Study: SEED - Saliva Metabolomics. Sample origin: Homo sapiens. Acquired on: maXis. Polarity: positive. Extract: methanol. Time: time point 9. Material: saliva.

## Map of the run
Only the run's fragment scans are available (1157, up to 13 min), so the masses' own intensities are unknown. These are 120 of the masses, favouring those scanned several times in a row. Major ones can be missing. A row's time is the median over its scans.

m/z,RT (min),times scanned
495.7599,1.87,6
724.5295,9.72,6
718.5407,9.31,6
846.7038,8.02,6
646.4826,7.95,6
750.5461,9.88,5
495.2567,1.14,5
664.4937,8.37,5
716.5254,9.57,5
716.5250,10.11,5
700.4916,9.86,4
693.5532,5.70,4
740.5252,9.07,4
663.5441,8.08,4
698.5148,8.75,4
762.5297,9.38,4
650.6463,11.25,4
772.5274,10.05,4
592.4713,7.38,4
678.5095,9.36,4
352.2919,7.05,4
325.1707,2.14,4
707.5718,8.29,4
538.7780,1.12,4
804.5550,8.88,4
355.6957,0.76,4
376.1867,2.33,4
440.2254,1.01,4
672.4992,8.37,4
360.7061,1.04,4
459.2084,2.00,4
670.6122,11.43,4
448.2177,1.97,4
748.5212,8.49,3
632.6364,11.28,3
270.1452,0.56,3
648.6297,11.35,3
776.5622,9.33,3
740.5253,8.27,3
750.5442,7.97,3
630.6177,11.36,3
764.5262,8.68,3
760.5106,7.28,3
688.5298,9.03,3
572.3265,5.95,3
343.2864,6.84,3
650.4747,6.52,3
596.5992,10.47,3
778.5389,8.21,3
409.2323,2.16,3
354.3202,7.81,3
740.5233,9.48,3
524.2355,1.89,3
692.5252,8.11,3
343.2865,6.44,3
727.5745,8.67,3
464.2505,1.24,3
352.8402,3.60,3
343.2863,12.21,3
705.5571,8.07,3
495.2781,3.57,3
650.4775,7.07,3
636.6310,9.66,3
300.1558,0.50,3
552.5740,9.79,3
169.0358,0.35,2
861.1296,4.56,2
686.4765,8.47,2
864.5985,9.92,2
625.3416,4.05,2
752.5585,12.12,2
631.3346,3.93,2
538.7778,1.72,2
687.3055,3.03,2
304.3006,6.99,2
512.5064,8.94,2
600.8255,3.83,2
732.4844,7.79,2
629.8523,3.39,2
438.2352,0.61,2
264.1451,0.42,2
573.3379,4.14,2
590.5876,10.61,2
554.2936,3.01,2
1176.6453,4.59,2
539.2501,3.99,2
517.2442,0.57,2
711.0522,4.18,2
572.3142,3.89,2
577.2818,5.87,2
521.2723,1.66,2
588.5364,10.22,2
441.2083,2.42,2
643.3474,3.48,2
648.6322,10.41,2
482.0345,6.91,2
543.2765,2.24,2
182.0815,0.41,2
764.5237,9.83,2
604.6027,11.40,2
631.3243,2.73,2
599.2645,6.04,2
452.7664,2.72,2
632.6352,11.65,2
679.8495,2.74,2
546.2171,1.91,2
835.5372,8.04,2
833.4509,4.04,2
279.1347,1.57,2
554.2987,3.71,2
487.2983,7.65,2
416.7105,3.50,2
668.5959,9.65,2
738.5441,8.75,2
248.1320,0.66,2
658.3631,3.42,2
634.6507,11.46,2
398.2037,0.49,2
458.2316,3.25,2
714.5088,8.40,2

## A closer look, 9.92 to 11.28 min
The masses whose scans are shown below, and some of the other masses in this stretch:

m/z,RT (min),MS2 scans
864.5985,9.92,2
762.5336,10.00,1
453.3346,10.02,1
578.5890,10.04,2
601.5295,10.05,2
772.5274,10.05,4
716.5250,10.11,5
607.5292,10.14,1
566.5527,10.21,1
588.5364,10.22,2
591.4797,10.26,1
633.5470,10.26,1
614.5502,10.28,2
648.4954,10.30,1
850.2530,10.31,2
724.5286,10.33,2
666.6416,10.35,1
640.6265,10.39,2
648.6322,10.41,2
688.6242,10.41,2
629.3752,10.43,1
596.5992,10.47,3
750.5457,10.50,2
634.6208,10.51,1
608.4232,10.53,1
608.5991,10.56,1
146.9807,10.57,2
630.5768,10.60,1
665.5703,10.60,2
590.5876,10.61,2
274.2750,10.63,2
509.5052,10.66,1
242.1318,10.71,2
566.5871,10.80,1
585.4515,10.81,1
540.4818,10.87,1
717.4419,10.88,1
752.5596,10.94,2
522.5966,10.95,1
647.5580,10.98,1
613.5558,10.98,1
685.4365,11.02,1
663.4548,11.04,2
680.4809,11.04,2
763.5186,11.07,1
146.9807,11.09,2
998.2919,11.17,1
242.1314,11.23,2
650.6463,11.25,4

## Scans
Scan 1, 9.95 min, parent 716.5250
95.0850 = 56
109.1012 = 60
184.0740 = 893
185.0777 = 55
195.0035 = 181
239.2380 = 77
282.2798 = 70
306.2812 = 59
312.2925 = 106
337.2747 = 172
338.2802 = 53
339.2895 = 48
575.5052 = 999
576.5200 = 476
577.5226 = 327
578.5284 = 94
Ion formula C39H75NO8P+; adduct and structure open. Class: Glycerophospholipids.
Fragment ions: 95.0850: C7H11+; 109.1012: C8H13+; 184.0740: C5H15NO4P+; 239.2380: C16H31O+; 282.2798: C18H36NO+; 306.2812: C20H36NO+; 312.2925: C19H38NO2+; 337.2747: C21H37O3+; 339.2895: C21H39O3+; 575.5052: C37H67O4+; 577.5226: C37H69O4+

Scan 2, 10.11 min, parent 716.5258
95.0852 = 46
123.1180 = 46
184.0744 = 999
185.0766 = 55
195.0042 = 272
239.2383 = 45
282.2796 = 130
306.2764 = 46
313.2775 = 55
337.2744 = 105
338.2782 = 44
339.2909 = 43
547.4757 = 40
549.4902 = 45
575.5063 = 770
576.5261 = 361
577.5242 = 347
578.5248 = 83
Ion formula C39H75NO8P+; adduct and structure open. Class: Glycerophospholipids.
Fragment ions: 95.0852: C7H11+; 123.1180: C9H15+; 184.0744: C5H15NO4P+; 239.2383: C16H31O+; 282.2796: C18H36NO+; 337.2744: C21H37O3+; 339.2909: C21H39O3+; 547.4757: C35H63O4+; 549.4902: C35H65O4+; 575.5063: C37H67O4+; 577.5242: C37H69O4+

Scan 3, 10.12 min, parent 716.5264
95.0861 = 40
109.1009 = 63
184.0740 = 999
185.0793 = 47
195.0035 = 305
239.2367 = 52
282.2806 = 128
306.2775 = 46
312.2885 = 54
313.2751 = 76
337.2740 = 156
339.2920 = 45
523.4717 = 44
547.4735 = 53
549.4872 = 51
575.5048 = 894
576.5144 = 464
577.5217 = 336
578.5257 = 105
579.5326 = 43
Ion formula C39H75NO8P+; adduct and structure open. Class: Glycerophospholipids.
Fragment ions: 95.0861: C7H11+; 109.1009: C8H13+; 184.0740: C5H15NO4P+; 239.2367: C16H31O+; 282.2806: C18H36NO+; 312.2885: C19H38NO2+; 313.2751: C19H37O3+; 337.2740: C21H37O3+; 339.2920: C21H39O3+; 523.4717: C33H63O4+; 547.4735: C35H63O4+; 549.4872: C35H65O4+; 575.5048: C37H67O4+; 576.5144: C33H71NO4P+; 577.5217: C37H69O4+

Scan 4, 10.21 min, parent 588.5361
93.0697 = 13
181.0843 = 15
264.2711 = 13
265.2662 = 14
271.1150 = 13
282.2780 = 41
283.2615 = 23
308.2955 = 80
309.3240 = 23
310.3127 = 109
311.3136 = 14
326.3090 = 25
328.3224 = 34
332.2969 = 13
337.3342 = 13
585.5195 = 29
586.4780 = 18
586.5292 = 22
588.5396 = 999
Ion C36H71NNaO3+, likely [M+Na]+ of C36H71NO3; structure open. Class: Fatty Acyls. This ion alone may not settle the call.
Fragment ions: 93.0697: C7H9+; 181.0843: C8H14NaO3+; 264.2711: C18H34N+; 310.3127: C20H40NO+; 328.3224: C20H42NO2+; 588.5396: precursor

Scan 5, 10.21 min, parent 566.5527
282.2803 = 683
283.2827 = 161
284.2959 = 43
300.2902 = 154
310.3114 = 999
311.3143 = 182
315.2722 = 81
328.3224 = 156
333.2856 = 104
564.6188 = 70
Comes out with scan 4, and the two masses fit one molecule, C36H71NO3, as [M+Na]+ there and [M+H]+ here. So this ion is probably C36H72NO3+.
Fragment ions: 282.2803: C18H36NO+; 284.2959: C18H38NO+; 300.2902: C18H38NO2+; 310.3114: C20H40NO+; 328.3224: C20H42NO2+
Possible structures for C36H71NO3 [M+H]+ (probability): CCCCCCCCCCCCCCCCCC(=O)NCCOC(=O)CCCCCCCCCCCCCCC (in silico) 0.08; CCCCCCCCCCCCCCCCCC(=O)OCCNC(=O)CCCCCCCCCCCCCCC (in silico) 0.06; N-hexadecanoyl-N-(2-hydroxyethyl)octadecanamide, CCCCCCCCCCCCCCCCCC(=O)N(CCO)C(=O)CCCCCCCCCCCCCCC 0.05; none of these 0.81

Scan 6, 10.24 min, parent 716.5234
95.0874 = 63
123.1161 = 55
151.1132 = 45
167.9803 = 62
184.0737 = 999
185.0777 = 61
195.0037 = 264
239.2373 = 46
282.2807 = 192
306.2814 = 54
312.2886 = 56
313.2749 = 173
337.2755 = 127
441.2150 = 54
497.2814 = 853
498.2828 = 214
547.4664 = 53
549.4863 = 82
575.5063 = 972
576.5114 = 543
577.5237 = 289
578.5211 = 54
Ion formula C39H75NO8P+; adduct and structure open. Class: Glycerophospholipids.
Fragment ions: 151.1132: C10H15O+; 184.0737: C5H15NO4P+; 239.2373: C16H31O+; 282.2807: C18H36NO+; 306.2814: C20H36NO+; 312.2886: C19H38NO2+; 313.2749: C19H37O3+; 337.2755: C21H37O3+; 549.4863: C35H65O4+; 575.5063: C37H67O4+; 576.5114: C33H71NO4P+; 577.5237: C37H69O4+

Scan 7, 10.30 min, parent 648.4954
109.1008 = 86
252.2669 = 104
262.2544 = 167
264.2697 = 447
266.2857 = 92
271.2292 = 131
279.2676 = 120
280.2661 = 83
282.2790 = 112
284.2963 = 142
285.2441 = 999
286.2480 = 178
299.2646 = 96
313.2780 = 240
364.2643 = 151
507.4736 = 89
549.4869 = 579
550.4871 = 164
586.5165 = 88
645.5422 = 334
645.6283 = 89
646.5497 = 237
Ion formula C35H71NO7P+; adduct and structure open. Class: Glycerophospholipids.
Fragment ions: 109.1008: C8H13+; 262.2544: C18H32N+; 264.2697: C18H34N+; 266.2857: C18H36N+; 271.2292: C16H31O3+; 279.2676: C19H35O+; 280.2661: C18H34NO+; 282.2790: C18H36NO+; 284.2963: C18H38NO+; 285.2441: C17H33O3+; 313.2780: C22H35N+•; 364.2643: C18H39NO4P+; 549.4869: C35H65O4+; 550.4871: C34H64NO4+

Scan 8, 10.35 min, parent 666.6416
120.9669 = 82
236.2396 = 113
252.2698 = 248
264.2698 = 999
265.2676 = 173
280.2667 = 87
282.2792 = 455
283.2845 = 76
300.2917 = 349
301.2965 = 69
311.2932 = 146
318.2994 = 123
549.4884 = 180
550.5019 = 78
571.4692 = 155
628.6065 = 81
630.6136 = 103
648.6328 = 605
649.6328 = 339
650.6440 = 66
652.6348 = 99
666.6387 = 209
Ion C42H84NO4+, likely [M+H]+ of C42H83NO4; structure open. Class: Sphingolipids.
Fragment ions: 236.2396: C16H30N+; 252.2698: C17H34N+; 264.2698: C18H34N+; 282.2792: C18H36NO+; 300.2917: C18H38NO2+; 311.2932: C20H39O2+; 318.2994: C18H40NO3+; 648.6328: C42H82NO3+ loss of H2O; 666.6387: precursor

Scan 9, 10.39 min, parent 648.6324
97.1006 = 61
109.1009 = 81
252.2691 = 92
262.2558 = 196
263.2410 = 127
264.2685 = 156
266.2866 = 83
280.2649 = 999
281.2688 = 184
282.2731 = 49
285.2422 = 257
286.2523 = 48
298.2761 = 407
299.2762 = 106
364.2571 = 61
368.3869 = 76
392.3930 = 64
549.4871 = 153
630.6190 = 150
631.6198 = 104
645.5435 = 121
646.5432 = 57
Elutes with scan 8, and together they fit one molecule, C42H83NO4, as [M+H]+ there and [M+H-H2O]+ here. The ion is then C42H82NO3+.
Fragment ions: 97.1006: C7H13+; 109.1009: C8H13+; 252.2691: C17H34N+; 264.2685: C18H34N+; 266.2866: C18H36N+; 280.2649: C18H34NO+; 285.2422: C17H33O3+; 286.2523: C20H32N+; 298.2761: C18H36NO2+; 299.2762: C22H35+; 630.6190: C42H80NO2+ loss of H2O

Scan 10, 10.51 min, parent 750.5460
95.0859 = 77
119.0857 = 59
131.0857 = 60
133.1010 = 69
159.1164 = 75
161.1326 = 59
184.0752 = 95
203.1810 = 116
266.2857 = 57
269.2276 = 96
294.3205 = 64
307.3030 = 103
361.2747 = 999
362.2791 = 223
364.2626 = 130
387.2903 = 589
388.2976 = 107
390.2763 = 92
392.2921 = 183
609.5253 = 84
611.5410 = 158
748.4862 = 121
Ion formula C43H77NO7P+; adduct and structure open. Class: Glycerophospholipids.
Fragment ions: 95.0859: C7H11+; 119.0857: C9H11+; 131.0857: C10H11+; 133.1010: C10H13+; 159.1164: C12H15+; 161.1326: C12H17+; 203.1810: C15H23+; 266.2857: C18H36N+; 269.2276: C20H29+; 361.2747: C23H37O3+; 387.2903: C25H39O3+; 388.2976: C21H43NO3P+; 390.2763: C20H41NO4P+; 392.2921: C20H43NO4P+; 609.5253: C41H69O3+; 611.5410: C41H71O3+

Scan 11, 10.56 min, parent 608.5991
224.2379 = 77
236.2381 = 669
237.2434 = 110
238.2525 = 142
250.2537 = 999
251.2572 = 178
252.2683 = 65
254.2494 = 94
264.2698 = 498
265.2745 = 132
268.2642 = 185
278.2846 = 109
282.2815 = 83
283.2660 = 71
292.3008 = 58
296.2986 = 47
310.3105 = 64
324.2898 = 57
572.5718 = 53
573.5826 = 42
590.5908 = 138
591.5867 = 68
Cer 39:1;O2, C39H77NO3, [M+H]+; ceramide by its class-specific fragments.
Fragment ions: 224.2379: C15H30N+; 236.2381: C16H30N+; 238.2525: C16H32N+; 250.2537: C17H32N+; 252.2683: C17H34N+; 254.2494: C16H32NO+; 264.2698: C18H34N+; 268.2642: C17H34NO+; 278.2846: C19H36N+; 282.2815: C18H36NO+; 283.2660: C18H35O2+; 292.3008: C20H38N+; 310.3105: C20H40NO+; 324.2898: C20H38NO2+; 590.5908: C39H76NO2+ loss of H2O

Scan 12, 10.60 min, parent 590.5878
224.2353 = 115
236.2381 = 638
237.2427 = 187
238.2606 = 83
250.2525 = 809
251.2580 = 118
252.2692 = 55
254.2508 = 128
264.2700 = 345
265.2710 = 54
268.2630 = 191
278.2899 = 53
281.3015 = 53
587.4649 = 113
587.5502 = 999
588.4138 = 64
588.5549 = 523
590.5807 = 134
Comes out with scan 11, and together they fit one molecule, C39H77NO3, as [M+H]+ there and [M+H-H2O]+ here. Cer 39:1;O2, C39H77NO3, [M+H-H2O]+; ceramide by its class-specific fragments.
Fragment ions: 236.2381: C16H30N+; 250.2525: C17H32N+; 252.2692: C17H34N+; 264.2700: C18H34N+; 268.2630: C17H34NO+

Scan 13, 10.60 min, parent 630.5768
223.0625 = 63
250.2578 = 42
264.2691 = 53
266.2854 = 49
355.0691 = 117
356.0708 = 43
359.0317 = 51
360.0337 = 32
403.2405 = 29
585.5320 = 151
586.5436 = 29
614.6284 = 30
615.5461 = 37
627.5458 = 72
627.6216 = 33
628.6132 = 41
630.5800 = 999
Comes out with scan 11, and the two masses fit one molecule, C39H77NO3, as [M+H]+ there and [M+Na]+ here. The ion is then C39H77NNaO3+.

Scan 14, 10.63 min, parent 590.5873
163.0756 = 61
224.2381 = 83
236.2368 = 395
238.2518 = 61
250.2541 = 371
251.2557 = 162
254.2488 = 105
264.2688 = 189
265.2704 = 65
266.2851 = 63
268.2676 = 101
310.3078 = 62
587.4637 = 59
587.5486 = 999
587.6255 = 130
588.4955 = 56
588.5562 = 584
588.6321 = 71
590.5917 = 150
Elutes with scan 11, and the two masses fit one molecule, C39H77NO3, as [M+H]+ there and [M+H-H2O]+ here. The ion is then C39H76NO2+.

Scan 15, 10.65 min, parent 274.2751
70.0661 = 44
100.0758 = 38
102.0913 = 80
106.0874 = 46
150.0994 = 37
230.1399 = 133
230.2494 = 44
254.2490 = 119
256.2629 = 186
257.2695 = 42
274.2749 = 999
Ion formula C16H36NO2+; adduct and structure open.
Fragment ions: 230.2494: C14H32NO+ loss of C2H4O; 256.2629: C16H34NO+ loss of H2O; 274.2749: precursor

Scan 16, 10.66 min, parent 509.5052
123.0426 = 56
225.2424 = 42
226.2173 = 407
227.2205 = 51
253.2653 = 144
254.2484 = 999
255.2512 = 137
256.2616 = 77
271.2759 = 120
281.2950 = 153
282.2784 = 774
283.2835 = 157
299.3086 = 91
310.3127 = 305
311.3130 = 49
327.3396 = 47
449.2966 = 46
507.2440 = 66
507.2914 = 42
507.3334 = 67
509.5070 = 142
Ion C32H65N2O2+, likely [M+H]+ of C32H64N2O2; structure open. Class: Fatty Acyls.
Fragment ions: 226.2173: C14H28NO+; 253.2653: C16H33N2+; 254.2484: C16H32NO+; 271.2759: C16H35N2O+; 281.2950: C18H37N2+; 282.2784: C18H36NO+; 299.3086: C18H39N2O+; 310.3127: C20H40NO+; 327.3396: C20H43N2O+; 509.5070: precursor
Possible structures for C32H64N2O2 [M+H]+ (probability): N-[2-(tetradecanoylamino)ethyl]hexadecanamide, CCCCCCCCCCCCCCCC(=O)NCCNC(=O)CCCCCCCCCCCCC 0.50; none of these 0.50

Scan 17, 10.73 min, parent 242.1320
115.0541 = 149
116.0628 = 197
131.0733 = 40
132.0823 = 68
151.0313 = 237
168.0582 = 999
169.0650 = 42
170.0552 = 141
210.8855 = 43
threo-Dihydrobupropion, CC(NC(C)(C)C)C(O)c1cccc(Cl)c1 or a close isomer (C13H20ClNO, [M+H]+). Class: Benzene and substituted derivatives.
Fragment ions: 115.0541: C9H7+; 116.0628: C9H8+•; 132.0823: C9H10N+; 168.0582: C9H11ClN+ loss of C4H10O
Possible structures for C13H20ClNO [M+H]+ (probability): threo-Dihydrobupropion, CC(NC(C)(C)C)C(O)c1cccc(Cl)c1 0.48; none of these 0.52

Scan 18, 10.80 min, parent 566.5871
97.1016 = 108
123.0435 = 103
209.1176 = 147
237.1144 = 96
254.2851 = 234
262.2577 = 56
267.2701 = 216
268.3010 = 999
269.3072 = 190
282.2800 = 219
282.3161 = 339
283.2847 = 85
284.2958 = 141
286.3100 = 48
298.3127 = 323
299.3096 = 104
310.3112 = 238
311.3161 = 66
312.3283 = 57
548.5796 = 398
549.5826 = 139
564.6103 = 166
Best ion formula, uncertain: C37H76NO2+.
Fragment ions: 97.1016: C7H13+; 254.2851: C17H36N+; 267.2701: C18H35O+; 268.3010: C18H38N+; 282.2800: C18H36NO+; 282.3161: C19H40N+; 284.2958: C18H38NO+; 286.3100: C18H40NO+; 298.3127: C19H40NO+; 310.3112: C20H40NO+; 312.3283: C20H42NO+; 548.5796: C37H74NO+ loss of H2O

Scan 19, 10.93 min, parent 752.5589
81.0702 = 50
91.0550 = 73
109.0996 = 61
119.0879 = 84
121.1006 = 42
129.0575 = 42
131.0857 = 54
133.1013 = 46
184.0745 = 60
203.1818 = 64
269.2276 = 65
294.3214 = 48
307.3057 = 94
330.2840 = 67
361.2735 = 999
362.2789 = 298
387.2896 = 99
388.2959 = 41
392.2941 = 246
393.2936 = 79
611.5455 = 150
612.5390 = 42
Ion formula C43H79NO7P+; adduct and structure open. Class: Glycerophospholipids.
Fragment ions: 81.0702: C6H9+; 91.0550: C7H7+; 121.1006: C9H13+; 131.0857: C10H11+; 133.1013: C10H13+; 184.0745: C5H15NO4P+; 269.2276: C20H29+; 361.2735: C23H37O3+; 387.2896: C25H39O3+; 611.5455: C41H71O3+; 612.5390: C40H70NO3+

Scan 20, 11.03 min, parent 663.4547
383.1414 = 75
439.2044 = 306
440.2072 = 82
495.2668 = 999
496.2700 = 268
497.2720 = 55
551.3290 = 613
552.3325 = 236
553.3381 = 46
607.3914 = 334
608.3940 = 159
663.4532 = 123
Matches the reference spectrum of Tris(2,4-di-tert-butylphenyl)phosphate. Formula C42H63O4P, ion [M+H]+, structure CC(C)(C)c1ccc(OP(=O)(Oc2ccc(C(C)(C)C)cc2C(C)(C)C)Oc2ccc(C(C)(C)C)cc2C(C)(C)C)c(C(C)(C)C)c1. (Organic acids and derivatives > Organic phosphoric acids and derivatives).
Fragment ions: 383.1414: C22H24O4P+; 439.2044: C26H32O4P+; 495.2668: C30H40O4P+; 551.3290: C34H48O4P+; 607.3914: C38H56O4P+ loss of C4H8; 663.4532: precursor

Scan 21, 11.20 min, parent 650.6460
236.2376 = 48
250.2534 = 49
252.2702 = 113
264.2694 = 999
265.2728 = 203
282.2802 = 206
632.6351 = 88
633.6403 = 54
Level 3: Cer 18:1;O2/24:0 | C42H83NO3 | [M+H]+.
Fragment ions: 236.2376: C16H30N+; 250.2534: C17H32N+; 252.2702: C17H34N+; 264.2694: C18H34N+; 282.2802: C18H36NO+; 632.6351: C42H82NO2+ loss of H2O

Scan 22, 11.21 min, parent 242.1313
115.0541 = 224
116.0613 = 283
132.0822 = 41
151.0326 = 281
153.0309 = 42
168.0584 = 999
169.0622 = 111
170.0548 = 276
threo-Dihydrobupropion, CC(NC(C)(C)C)C(O)c1cccc(Cl)c1 or a close isomer (C13H20ClNO, [M+H]+). Class: Benzene and substituted derivatives.
Fragment ions: 115.0541: C9H7+; 132.0822: C9H10N+; 168.0584: C9H11ClN+ loss of C4H10O
Possible structures for C13H20ClNO [M+H]+ (probability): threo-Dihydrobupropion, CC(NC(C)(C)C)C(O)c1cccc(Cl)c1 0.48; none of these 0.52

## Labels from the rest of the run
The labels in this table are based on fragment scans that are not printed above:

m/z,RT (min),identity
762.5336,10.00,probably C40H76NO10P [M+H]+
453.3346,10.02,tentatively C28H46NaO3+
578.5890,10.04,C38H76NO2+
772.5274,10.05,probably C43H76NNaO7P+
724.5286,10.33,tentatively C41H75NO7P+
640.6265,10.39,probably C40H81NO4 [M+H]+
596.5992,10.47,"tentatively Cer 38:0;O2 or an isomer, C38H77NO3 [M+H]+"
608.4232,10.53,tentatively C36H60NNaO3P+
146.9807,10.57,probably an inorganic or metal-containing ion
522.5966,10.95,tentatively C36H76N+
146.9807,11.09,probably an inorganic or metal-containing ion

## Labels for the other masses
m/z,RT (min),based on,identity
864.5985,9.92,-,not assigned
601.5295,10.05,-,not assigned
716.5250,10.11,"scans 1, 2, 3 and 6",C39H75NO8P+
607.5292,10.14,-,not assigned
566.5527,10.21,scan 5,probably C36H71NO3 [M+H]+
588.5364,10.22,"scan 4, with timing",probably [M+Na]+ of the molecule that gives 566.5527 (C36H71NO3)
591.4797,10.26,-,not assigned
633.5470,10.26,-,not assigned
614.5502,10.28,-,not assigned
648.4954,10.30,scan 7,C35H71NO7P+
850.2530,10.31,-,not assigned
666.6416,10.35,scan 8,probably C42H83NO4 [M+H]+
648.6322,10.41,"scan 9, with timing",probably [M+H-H2O]+ of the molecule that gives 666.6416 (C42H83NO4)
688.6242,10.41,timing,probably [M+Na]+ of the molecule that gives 666.6416 (C42H83NO4)
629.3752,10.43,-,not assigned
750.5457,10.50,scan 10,C43H77NO7P+
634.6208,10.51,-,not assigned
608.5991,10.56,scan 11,"Cer 39:1;O2, C39H77NO3 [M+H]+"
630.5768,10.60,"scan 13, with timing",probably [M+Na]+ of the molecule that gives 608.5991 (Cer 39:1;O2)
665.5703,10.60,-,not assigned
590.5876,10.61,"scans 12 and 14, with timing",probably [M+H-H2O]+ of the molecule that gives 608.5991 (Cer 39:1;O2)
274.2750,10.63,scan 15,C16H36NO2+
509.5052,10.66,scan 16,probably C32H64N2O2 [M+H]+
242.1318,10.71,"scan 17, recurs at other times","threo-Dihydrobupropion or an isomer, C13H20ClNO [M+H]+ (perhaps background, or a peak's tail)"
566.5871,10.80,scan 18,tentatively C37H76NO2+
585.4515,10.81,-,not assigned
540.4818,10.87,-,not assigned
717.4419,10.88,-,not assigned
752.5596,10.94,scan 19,C43H79NO7P+
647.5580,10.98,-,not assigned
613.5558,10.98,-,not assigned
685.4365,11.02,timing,"probably [M+Na]+ of the molecule that gives 663.4548 (putatively Tris(2,4-di-tert-butylphenyl)phosphate), usually a lab contaminant"
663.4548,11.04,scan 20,"putatively Tris(2,4-di-tert-butylphenyl)phosphate, C42H63O4P [M+H]+, usually a lab contaminant"
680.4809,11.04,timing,"probably [M+NH4]+ of the molecule that gives 663.4548 (putatively Tris(2,4-di-tert-butylphenyl)phosphate), usually a lab contaminant"
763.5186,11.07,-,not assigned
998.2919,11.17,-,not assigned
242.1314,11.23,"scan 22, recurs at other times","threo-Dihydrobupropion or an isomer, C13H20ClNO [M+H]+ (perhaps background, or a peak's tail)"
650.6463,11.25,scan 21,"Cer 18:1;O2/24:0, C42H83NO3 [M+H]+"

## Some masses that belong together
- At 10.21 min, 2 masses probably come from one molecule, C36H71NO3: 566.5527 [M+H]+ and 588.5364 [M+Na]+.
- At 10.35 min, 3 masses probably come from one molecule, C42H83NO4: 666.6416 [M+H]+, 688.6242 [M+Na]+ and 648.6322 [M+H-H2O]+.
- At 10.56 min, 3 masses probably come from one molecule, Cer 39:1;O2 (C39H77NO3): 608.5991 [M+H]+, 630.5768 [M+Na]+ and 590.5876 [M+H-H2O]+.
- At 11.04 min, 3 masses probably come from one molecule, putatively Tris(2,4-di-tert-butylphenyl)phosphate (C42H63O4P), usually a lab contaminant: 663.4548 [M+H]+, 685.4365 [M+Na]+ and 680.4809 [M+NH4]+.